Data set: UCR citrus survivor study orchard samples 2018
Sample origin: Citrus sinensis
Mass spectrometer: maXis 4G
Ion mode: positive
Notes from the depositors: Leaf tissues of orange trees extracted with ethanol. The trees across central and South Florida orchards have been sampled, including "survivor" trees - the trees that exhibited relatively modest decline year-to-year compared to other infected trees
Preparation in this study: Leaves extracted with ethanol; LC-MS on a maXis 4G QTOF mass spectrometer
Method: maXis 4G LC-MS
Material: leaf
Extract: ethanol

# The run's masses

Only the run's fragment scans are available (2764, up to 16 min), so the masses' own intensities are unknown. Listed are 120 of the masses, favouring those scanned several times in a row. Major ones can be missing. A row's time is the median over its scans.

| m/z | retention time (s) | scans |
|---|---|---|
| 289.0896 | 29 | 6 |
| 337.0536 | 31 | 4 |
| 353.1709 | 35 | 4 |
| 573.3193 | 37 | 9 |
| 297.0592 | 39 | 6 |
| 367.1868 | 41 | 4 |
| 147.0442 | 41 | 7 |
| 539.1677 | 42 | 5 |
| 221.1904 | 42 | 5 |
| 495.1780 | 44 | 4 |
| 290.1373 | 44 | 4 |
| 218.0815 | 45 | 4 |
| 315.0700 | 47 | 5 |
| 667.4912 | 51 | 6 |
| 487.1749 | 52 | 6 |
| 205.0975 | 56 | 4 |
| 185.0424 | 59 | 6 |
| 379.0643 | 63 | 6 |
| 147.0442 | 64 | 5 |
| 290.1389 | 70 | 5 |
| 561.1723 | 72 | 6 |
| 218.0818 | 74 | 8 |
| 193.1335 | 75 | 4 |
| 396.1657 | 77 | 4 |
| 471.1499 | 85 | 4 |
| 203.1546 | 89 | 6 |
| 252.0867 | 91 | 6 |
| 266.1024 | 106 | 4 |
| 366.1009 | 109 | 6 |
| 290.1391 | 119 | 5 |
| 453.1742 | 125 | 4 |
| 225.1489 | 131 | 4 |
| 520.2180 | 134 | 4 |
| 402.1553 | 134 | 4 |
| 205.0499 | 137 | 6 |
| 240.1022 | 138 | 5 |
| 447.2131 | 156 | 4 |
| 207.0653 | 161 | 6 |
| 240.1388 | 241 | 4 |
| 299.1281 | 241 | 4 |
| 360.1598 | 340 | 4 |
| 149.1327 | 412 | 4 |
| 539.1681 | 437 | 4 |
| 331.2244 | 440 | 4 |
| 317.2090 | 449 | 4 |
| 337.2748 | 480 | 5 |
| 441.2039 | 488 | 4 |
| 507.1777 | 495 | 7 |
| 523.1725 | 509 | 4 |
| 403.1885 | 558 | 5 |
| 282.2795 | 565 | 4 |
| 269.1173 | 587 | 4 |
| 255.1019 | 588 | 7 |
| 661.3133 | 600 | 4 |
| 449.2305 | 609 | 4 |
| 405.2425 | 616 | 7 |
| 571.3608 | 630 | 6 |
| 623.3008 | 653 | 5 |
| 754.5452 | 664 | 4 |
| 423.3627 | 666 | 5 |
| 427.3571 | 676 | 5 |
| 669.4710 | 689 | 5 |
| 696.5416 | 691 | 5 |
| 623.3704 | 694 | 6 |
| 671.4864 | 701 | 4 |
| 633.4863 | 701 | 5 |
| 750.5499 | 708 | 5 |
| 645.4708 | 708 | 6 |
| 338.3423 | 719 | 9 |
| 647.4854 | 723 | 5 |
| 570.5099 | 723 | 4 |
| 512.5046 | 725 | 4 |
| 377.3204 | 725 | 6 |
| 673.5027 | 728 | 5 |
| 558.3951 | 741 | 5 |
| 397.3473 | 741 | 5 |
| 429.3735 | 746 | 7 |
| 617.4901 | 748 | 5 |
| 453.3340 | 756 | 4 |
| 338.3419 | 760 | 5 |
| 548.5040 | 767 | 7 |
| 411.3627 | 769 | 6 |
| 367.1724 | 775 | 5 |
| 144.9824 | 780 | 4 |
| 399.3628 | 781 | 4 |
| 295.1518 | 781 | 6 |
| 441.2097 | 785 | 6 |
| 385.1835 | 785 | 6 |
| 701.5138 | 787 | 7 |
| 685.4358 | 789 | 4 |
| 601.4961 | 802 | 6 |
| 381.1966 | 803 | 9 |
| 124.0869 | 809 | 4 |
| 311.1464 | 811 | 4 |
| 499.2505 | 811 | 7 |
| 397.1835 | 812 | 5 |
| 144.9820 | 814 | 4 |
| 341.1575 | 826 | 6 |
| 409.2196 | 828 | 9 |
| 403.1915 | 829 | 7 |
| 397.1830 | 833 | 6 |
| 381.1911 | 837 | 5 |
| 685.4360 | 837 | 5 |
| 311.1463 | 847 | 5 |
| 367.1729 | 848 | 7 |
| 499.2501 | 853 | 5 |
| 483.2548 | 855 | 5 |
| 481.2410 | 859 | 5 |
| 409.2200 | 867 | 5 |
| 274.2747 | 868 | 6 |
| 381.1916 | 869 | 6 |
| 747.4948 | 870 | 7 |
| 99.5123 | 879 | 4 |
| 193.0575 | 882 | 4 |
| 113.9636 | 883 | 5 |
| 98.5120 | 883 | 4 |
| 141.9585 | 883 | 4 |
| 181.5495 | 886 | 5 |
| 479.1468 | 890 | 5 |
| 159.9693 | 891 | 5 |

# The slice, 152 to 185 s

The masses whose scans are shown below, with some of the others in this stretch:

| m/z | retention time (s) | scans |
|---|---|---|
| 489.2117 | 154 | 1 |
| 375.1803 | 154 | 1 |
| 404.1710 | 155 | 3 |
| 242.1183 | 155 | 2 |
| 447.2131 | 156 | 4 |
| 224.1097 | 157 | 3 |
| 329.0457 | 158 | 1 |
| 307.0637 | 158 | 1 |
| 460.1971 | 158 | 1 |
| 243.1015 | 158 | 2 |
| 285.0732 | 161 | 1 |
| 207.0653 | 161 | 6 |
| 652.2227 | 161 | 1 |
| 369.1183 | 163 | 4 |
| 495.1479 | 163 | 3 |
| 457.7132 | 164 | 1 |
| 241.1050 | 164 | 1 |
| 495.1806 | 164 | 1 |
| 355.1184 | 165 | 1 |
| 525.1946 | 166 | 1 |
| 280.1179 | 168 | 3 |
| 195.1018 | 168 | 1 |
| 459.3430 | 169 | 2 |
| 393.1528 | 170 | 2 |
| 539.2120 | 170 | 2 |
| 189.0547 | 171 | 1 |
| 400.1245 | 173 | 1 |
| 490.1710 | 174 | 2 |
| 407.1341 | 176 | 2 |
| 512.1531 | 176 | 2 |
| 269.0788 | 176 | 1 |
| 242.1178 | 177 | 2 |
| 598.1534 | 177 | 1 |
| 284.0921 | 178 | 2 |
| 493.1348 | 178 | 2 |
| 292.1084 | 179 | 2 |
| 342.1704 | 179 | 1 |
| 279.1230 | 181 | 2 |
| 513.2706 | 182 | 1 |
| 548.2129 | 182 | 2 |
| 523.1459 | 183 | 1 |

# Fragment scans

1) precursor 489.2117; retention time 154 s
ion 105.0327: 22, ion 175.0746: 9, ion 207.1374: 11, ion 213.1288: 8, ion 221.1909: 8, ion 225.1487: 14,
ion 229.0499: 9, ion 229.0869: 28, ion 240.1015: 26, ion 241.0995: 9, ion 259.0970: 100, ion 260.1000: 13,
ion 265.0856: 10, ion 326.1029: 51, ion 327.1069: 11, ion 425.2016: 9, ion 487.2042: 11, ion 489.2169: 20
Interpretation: Tentative composition C26H33O9+.
Peak formulas, by exact mass:
  489.2169 precursor
  265.0856 C17H13O3+
  259.0970 C15H15O4+
  229.0499 C13H9O4+
  225.1487 C13H21O3+
  221.1909 C15H25O+
  207.1374 C13H19O2+
  175.0746 C11H11O2+
  105.0327 C7H5O+

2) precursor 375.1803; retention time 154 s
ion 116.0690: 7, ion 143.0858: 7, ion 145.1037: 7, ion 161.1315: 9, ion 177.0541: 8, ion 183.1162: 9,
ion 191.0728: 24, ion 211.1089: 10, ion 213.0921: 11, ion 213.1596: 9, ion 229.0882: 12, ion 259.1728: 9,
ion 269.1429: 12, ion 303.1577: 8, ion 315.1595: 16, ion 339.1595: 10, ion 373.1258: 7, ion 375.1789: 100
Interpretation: Mass differences fit 2 H2O to 339.1595, C2H4O2 to 315.1595. Fragments with one fitting formula: 143.0858 C11H11+. No confident formula. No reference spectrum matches.

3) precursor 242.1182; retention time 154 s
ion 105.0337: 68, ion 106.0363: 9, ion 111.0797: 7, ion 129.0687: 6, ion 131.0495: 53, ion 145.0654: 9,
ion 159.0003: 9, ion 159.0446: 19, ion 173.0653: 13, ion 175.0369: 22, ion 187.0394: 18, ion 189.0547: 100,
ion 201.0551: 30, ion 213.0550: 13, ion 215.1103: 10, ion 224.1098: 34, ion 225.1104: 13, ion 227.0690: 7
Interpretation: Composition C15H16NO2+; not identified further. Some main peaks are unassigned, so the spectrum may be mixed.

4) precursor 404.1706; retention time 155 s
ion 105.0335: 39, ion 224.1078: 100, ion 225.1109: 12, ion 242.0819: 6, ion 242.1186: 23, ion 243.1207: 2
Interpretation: Tentatively O=C(NCC(OC1OC(CO)C(O)C(O)C1O)c1ccccc1)c1ccccc1 or a related isomer (C21H25NO7, [M+H]+).
Peak formulas, by exact mass:
  242.0819 C14H12NO3+
  224.1078 C15H14NO+
  105.0335 C7H5O+

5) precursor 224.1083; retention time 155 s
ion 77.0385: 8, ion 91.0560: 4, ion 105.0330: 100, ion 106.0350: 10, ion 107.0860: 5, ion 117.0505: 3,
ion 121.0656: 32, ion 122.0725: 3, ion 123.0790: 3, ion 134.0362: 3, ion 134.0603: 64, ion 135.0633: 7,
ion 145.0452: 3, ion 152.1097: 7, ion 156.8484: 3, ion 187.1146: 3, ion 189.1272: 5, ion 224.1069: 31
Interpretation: Composition C15H14NO+; not identified further. A better scan would help confirm this.
Peak formulas, by exact mass:
  224.1069 precursor
  134.0603 C8H8NO+ loss of C7H6
  121.0656 C8H9O+
  105.0330 C7H5O+
  77.0385 C6H5+
Structure candidates, most likely first:
  Benzamide, N-[(2S)-2-hydroxy-2-phenylethyl]-, O=C(NCC(O)c1ccccc1)c1ccccc1 as [M+H-H2O]+, p=0.14
  2,5-diphenyl-4,5-dihydro-1,3-oxazole, c1ccc(C2=NCC(c3ccccc3)O2)cc1 as [M+H]+, p=0.05
  not listed, p=0.81

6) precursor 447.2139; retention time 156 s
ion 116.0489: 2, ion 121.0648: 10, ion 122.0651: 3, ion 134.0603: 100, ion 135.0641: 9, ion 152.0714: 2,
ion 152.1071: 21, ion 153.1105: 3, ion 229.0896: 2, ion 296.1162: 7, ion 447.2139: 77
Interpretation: C23H31N2O7+; most likely C23H30N2O7 as [M+H]+. No structure assigned.
Peak formulas, by exact mass:
  447.2139 precursor
  152.1071 C9H14NO+
  134.0603 C8H8NO+
  121.0648 C8H9O+
Structure candidates for C23H30N2O7 [M+H]+, most likely first:
  CNCCc1ccc(OC2OC(COC(=O)c3ccccc3NC)C(O)C(O)C2O)cc1 (in silico), p=0.18
  not listed, p=0.82

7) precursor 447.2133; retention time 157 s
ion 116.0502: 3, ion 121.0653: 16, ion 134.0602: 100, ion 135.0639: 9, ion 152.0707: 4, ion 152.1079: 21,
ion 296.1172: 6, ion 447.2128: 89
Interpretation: C23H31N2O7+; most likely C23H30N2O7 as [M+H]+. No structure assigned.
Peak formulas, by exact mass:
  447.2128 precursor
  152.0707 C8H10NO2+
  134.0602 C8H8NO+
  121.0653 C8H9O+
Structure candidates for C23H30N2O7 [M+H]+, most likely first:
  CNCCc1ccc(OC2OC(COC(=O)c3ccccc3NC)C(O)C(O)C2O)cc1 (in silico), p=0.18
  not listed, p=0.82

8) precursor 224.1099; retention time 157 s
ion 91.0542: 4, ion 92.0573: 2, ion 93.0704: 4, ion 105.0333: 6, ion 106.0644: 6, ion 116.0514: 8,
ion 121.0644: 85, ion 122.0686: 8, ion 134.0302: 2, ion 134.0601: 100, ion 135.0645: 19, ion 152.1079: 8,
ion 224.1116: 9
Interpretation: Composition C12H18NOS+; not identified further.
Peak formulas, by exact mass:
  224.1116 precursor
  134.0601 C8H8NO+ loss of C4H10S
  121.0644 C8H9O+
  106.0644 C7H8N+
  105.0333 C7H5O+
Structure candidates for C12H17NOS [M+H]+, most likely first:
  S-butyl 2-(methylamino)benzenecarbothioate, CCCCSC(=O)c1ccccc1NC, p=0.12
  not listed, p=0.88

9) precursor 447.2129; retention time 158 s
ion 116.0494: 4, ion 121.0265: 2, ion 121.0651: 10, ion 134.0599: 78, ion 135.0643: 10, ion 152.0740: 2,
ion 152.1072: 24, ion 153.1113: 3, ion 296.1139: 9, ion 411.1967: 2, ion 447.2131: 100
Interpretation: C23H31N2O7+; most likely C23H30N2O7 as [M+H]+. No structure assigned. Likely class: Benzene and substituted derivatives.
Peak formulas, by exact mass:
  447.2131 precursor
  296.1139 C14H18NO6+
  152.1072 C9H14NO+
  134.0599 C8H8NO+
  121.0651 C8H9O+
  116.0494 C8H6N+
Structure candidates for C23H30N2O7 [M+H]+, most likely first:
  CNCCc1ccc(OC2OC(COC(=O)c3ccccc3NC)C(O)C(O)C2O)cc1 (in silico), p=0.18
  not listed, p=0.82

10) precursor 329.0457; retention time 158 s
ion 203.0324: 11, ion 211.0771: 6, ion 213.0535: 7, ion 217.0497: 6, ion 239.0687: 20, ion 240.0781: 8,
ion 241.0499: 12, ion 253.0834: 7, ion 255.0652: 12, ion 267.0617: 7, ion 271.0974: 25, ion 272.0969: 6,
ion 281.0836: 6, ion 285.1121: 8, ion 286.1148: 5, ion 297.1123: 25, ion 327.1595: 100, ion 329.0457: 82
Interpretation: Composition C15H14NaO5S+; not identified further. This ion alone may not settle the call.

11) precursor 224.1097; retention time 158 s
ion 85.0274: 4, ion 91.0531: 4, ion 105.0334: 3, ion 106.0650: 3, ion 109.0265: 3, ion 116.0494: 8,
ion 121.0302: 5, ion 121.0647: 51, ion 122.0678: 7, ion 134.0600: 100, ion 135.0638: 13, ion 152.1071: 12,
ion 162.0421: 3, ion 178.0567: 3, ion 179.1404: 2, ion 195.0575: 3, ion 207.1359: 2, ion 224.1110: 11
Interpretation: Composition C12H18NOS+; not identified further.
Peak formulas, by exact mass:
  224.1110 precursor
  152.1071 C9H14NO+ loss of C3H4S
  134.0600 C8H8NO+ loss of C4H10S
  121.0647 C8H9O+
  116.0494 C8H6N+
Structure candidates for C12H17NOS [M+H]+, most likely first:
  S-butyl 2-(methylamino)benzenecarbothioate, CCCCSC(=O)c1ccccc1NC, p=0.12
  not listed, p=0.88

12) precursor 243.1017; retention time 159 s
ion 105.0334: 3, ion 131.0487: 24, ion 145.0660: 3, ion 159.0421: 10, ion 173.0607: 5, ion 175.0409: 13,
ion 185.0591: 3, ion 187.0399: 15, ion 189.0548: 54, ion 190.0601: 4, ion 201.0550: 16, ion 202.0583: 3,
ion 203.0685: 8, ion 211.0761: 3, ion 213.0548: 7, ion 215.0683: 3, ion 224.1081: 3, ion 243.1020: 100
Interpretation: Composition C15H15O3+; not identified further. Likely class: Coumarins and derivatives.
Peak formulas, by exact mass:
  243.1020 precursor
  213.0548 C13H9O3+ loss of C2H6
  211.0761 C14H11O2+ loss of CH4O
  201.0550 C12H9O3+ loss of C3H6
  189.0548 C11H9O3+ loss of C4H6
  185.0591 C12H9O2+ loss of C3H6O
  131.0487 C9H7O+
  105.0334 C7H5O+

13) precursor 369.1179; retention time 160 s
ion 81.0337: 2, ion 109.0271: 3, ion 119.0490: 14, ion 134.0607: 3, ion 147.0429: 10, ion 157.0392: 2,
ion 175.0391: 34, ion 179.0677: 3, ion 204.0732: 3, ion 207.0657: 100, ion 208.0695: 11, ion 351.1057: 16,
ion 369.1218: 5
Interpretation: Composition C17H21O9+; not identified further. Likely class: Cinnamic acids and derivatives.
Peak formulas, by exact mass:
  369.1218 precursor
  351.1057 C17H19O8+ loss of H2O
  207.0657 C11H11O4+
  175.0391 C10H7O3+
  119.0490 C8H7O+

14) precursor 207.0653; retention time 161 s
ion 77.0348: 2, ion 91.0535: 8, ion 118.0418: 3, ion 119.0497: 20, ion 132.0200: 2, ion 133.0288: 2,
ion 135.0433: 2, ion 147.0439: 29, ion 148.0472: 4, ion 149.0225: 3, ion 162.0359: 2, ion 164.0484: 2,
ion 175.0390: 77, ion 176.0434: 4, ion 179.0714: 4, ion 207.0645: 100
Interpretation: Composition C11H11O4+; not identified further.
Peak formulas, by exact mass:
  207.0645 precursor
  175.0390 C10H7O3+ loss of CH4O
  147.0439 C9H7O2+ loss of C2H4O2
  119.0497 C8H7O+ loss of C3H4O3
  91.0535 C7H7+

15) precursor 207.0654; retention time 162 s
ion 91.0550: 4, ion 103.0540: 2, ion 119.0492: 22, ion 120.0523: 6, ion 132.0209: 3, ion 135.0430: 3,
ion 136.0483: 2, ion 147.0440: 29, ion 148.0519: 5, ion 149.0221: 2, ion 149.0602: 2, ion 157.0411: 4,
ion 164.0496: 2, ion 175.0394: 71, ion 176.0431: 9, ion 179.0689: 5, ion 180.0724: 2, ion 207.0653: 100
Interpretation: Composition C11H11O4+; not identified further. Likely class: Cinnamic acids and derivatives.
Peak formulas, by exact mass:
  207.0653 precursor
  175.0394 C10H7O3+ loss of CH4O
  147.0440 C9H7O2+ loss of C2H4O2
  119.0492 C8H7O+ loss of C3H4O3
  91.0550 C7H7+

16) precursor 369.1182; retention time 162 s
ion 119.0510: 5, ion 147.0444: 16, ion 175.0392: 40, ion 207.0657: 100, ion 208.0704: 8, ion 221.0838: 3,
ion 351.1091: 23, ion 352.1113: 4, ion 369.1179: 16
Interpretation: Composition C17H21O9+; not identified further.
Peak formulas, by exact mass:
  369.1179 precursor
  207.0657 C11H11O4+
  175.0392 C10H7O3+
  147.0444 C9H7O2+

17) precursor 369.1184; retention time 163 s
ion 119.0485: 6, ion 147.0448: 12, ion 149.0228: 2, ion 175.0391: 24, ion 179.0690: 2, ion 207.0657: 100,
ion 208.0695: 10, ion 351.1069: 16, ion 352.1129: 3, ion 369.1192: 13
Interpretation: Composition C17H21O9+; not identified further.
Peak formulas, by exact mass:
  369.1192 precursor
  351.1069 C17H19O8+ loss of H2O
  207.0657 C11H11O4+
  175.0391 C10H7O3+
  147.0448 C9H7O2+
  119.0485 C8H7O+

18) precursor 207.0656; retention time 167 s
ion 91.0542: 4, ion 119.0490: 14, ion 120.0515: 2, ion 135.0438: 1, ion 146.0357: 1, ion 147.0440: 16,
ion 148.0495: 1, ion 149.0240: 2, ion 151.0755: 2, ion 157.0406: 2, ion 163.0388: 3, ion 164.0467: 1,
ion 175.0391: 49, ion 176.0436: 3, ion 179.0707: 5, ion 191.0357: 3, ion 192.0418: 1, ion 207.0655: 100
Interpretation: Composition C11H11O4+; not identified further.
Peak formulas, by exact mass:
  207.0655 precursor
  179.0707 C10H11O3+ loss of CO
  175.0391 C10H7O3+ loss of CH4O
  163.0388 C9H7O3+ loss of C2H4O
  149.0240 C8H5O3+ loss of C3H6O
  147.0440 C9H7O2+ loss of C2H4O2
  119.0490 C8H7O+ loss of C3H4O3
  91.0542 C7H7+

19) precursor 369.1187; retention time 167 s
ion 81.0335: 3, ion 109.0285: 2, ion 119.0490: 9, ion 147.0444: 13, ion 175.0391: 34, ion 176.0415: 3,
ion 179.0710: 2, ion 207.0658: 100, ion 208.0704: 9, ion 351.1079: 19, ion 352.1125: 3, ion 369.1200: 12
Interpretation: Composition C17H21O9+; not identified further.
Peak formulas, by exact mass:
  369.1200 precursor
  351.1079 C17H19O8+ loss of H2O
  207.0658 C11H11O4+
  175.0391 C10H7O3+
  147.0444 C9H7O2+
  119.0490 C8H7O+

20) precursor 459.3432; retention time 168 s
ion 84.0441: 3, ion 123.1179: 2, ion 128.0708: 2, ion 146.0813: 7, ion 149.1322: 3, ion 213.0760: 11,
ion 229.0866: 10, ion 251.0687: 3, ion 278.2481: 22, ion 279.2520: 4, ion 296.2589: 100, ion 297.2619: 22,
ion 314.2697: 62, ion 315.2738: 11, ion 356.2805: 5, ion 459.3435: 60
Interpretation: C24H47N2O6+; most likely C24H46N2O6 as [M+H]+. No structure assigned.
Peak formulas, by exact mass:
  459.3435 precursor
  356.2805 C20H38NO4+
  314.2697 C18H36NO3+
  296.2589 C18H34NO2+
  278.2481 C18H32NO+
  229.0866 C14H13O3+
  213.0760 C10H13O5+
  146.0813 C6H12NO3+

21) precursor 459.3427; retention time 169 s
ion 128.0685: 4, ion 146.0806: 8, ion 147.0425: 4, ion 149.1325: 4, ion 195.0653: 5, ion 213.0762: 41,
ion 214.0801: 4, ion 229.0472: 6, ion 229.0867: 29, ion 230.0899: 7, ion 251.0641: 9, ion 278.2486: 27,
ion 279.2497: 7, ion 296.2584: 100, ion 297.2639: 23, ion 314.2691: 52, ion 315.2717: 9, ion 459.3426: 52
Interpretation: C24H47N2O6+; most likely C24H46N2O6 as [M+H]+. No structure assigned. Likely class: Organooxygen compounds.
Peak formulas, by exact mass:
  459.3426 precursor
  314.2691 C18H36NO3+
  296.2584 C18H34NO2+
  278.2486 C18H32NO+
  229.0867 C14H13O3+
  213.0762 C10H13O5+
  195.0653 C10H11O4+
  146.0806 C6H12NO3+

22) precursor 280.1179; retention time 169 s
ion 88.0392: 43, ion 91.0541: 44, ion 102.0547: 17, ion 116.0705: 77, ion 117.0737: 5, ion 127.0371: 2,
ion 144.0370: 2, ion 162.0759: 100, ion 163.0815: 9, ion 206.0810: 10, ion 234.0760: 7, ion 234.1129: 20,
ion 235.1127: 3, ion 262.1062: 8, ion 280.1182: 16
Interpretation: C14H18NO5+; most likely C14H17NO5 as [M+H]+. No structure assigned.
Peak formulas, by exact mass:
  280.1182 precursor
  262.1062 C14H16NO4+ loss of H2O
  234.1129 C13H16NO3+ loss of CH2O2
  234.0760 C12H12NO4+ loss of C2H6O
  206.0810 C11H12NO3+ loss of C3H6O2
  162.0759 C6H12NO4+
  116.0705 C5H10NO2+
  102.0547 C4H8NO2+
  91.0541 C7H7+
  88.0392 C3H6NO2+
Structure candidates for C14H17NO5 [M+H]+, most likely first:
  4-ethoxy-4-oxo-2-[(2-phenylacetyl)amino]butanoic acid, CCOC(=O)CC(NC(=O)Cc1ccccc1)C(=O)O, p=0.25
  CCOC(=O)C(CC(=O)O)NC(=O)Cc1ccccc1 (in silico), p=0.12
  not listed, p=0.63

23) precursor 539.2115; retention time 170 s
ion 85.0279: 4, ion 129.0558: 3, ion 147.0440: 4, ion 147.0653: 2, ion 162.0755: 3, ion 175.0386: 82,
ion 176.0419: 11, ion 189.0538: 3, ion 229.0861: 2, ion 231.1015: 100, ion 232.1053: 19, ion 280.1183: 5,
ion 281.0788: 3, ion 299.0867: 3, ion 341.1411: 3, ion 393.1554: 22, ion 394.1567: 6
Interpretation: C26H35O12+; most likely C26H34O12 as [M+H]+. No structure assigned.
Peak formulas, by exact mass:
  393.1554 C20H25O8+
  231.1015 C14H15O3+
  175.0386 C10H7O3+
  85.0279 C4H5O2+
Structure candidates for C26H34O12 [M+H]+, most likely first:
  CC(C)=CCc1c(OC2OC(COC3OC(C)C(O)C(O)C3O)C(O)C(O)C2O)ccc2ccc(=O)oc12 (in silico), p=0.18
  not listed, p=0.82

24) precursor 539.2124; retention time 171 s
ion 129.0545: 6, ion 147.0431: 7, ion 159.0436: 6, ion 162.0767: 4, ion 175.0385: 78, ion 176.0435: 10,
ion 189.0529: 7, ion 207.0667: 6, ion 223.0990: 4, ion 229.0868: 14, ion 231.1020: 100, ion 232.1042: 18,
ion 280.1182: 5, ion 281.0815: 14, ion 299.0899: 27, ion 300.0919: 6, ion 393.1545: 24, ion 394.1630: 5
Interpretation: C26H35O12+; most likely C26H34O12 as [M+H]+. No structure assigned.
Peak formulas, by exact mass:
  393.1545 C20H25O8+
  299.0899 C17H15O5+
  281.0815 C17H13O4+
  231.1020 C14H15O3+
  229.0868 C14H13O3+
  175.0385 C10H7O3+
  159.0436 C10H7O2+
  147.0431 C9H7O2+
  129.0545 C6H9O3+
Structure candidates for C26H34O12 [M+H]+, most likely first:
  CC(C)=CCc1c(OC2OC(COC3OC(C)C(O)C(O)C3O)C(O)C(O)C2O)ccc2ccc(=O)oc12 (in silico), p=0.18
  not listed, p=0.82

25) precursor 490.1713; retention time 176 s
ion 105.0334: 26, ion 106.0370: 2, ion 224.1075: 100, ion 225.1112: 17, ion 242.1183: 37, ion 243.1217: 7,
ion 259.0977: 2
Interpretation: Tentative composition C24H28NO10+.
Peak formulas, by exact mass:
  242.1183 C15H16NO2+
  224.1075 C15H14NO+
  105.0334 C7H5O+

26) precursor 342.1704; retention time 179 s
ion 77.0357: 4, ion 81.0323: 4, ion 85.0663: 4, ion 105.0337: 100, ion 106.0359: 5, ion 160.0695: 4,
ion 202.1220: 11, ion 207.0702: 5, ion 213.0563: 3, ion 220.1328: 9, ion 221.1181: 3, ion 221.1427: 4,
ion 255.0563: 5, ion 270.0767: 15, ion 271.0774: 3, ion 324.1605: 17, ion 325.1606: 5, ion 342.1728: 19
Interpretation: Composition C20H24NO4+; not identified further.
Peak formulas, by exact mass:
  342.1728 precursor
  324.1605 C20H22NO3+ loss of H2O
  270.0767 C15H12NO4+ loss of C5H12
  220.1328 C13H18NO2+
  202.1220 C13H16NO+
  105.0337 C7H5O+

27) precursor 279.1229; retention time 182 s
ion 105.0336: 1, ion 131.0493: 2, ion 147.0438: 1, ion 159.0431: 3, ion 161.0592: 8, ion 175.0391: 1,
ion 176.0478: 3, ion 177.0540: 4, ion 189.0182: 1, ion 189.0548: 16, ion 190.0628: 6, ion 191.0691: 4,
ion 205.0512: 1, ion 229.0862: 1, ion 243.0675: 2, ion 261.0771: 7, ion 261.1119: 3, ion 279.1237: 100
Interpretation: C15H19O5+; most likely C15H18O5 as [M+H]+. No structure assigned.
Peak formulas, by exact mass:
  279.1237 precursor
  261.1119 C15H17O4+ loss of H2O
  229.0862 C14H13O3+
  190.0628 C11H10O3+•
  189.0548 C11H9O3+ loss of C4H10O2
  177.0540 C10H9O3+
  175.0391 C10H7O3+
  161.0592 C10H9O2+
  159.0431 C10H7O2+
  147.0438 C9H7O2+
  131.0493 C9H7O+
  105.0336 C7H5O+
Structure candidates for C15H18O5 [M+H]+, most likely first:
  Ulopterol, COc1cc2oc(=O)ccc2cc1CC(O)C(C)(C)O, p=0.34
  not listed, p=0.66

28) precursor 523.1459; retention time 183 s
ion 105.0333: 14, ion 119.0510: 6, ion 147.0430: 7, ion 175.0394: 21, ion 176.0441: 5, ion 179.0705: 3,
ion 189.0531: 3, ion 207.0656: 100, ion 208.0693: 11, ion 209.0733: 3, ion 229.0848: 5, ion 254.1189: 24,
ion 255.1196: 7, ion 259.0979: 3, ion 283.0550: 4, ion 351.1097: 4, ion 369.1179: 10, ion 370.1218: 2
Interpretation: C24H27O13+; most likely C24H26O13 as [M+H]+. No structure assigned.
Peak formulas, by exact mass:
  369.1179 C17H21O9+
  229.0848 C14H13O3+
  207.0656 C11H11O4+
  175.0394 C10H7O3+
  147.0430 C9H7O2+
  105.0333 C7H5O+

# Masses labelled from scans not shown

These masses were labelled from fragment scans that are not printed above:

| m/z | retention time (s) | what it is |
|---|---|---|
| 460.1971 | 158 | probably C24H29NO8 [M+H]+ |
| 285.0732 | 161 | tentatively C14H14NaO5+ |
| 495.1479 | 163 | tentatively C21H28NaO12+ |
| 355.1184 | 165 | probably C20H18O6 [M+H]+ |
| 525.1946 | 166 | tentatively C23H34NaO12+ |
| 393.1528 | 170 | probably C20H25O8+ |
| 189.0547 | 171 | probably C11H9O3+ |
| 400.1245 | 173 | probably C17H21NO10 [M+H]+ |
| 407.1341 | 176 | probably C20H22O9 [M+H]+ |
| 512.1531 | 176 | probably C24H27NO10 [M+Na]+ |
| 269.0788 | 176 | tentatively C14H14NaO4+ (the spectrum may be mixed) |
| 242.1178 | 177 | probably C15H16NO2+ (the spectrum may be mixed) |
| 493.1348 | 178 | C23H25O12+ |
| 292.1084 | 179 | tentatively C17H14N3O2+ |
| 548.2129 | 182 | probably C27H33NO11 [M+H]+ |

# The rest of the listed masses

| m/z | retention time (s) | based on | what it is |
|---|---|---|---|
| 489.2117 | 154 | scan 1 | tentatively C26H33O9+ |
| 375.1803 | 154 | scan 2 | no label |
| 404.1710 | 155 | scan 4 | tentatively O=C(NCC(OC1OC(CO)C(O)C(O)C1O)c1ccccc1)c1ccccc1 or an isomer, C21H25NO7 [M+H]+ |
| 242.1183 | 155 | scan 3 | probably C15H16NO2+ (the spectrum may be mixed) |
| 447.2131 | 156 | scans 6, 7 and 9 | probably C23H30N2O7 [M+H]+ |
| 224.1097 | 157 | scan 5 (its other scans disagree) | probably C15H14NO+ |
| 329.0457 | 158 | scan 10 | probably C15H14NaO5S+ |
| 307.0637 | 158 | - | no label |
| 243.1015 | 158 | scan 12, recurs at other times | C15H15O3+ (perhaps background, or a peak's tail) |
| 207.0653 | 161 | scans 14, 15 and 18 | C11H11O4+ |
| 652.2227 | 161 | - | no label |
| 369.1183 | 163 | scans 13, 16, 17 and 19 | C17H21O9+ |
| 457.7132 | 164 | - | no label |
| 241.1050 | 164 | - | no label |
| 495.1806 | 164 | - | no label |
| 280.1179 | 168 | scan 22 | probably C14H17NO5 [M+H]+ |
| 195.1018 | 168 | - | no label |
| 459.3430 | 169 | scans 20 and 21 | probably C24H46N2O6 [M+H]+ |
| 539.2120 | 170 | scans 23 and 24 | probably C26H34O12 [M+H]+ |
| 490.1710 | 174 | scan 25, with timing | probably [M+H]+ of the molecule that gives 512.1531 (C24H27NO10) |
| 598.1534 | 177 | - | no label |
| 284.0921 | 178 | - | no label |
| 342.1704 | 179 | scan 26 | C20H24NO4+ |
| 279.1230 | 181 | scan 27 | probably C15H18O5 [M+H]+ |
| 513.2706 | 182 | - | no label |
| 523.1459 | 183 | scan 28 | probably C24H26O13 [M+H]+ |

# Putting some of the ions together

- At 176 s, 2 masses probably come from one molecule, C24H27NO10: 512.1531 [M+Na]+ and 490.1710 [M+H]+.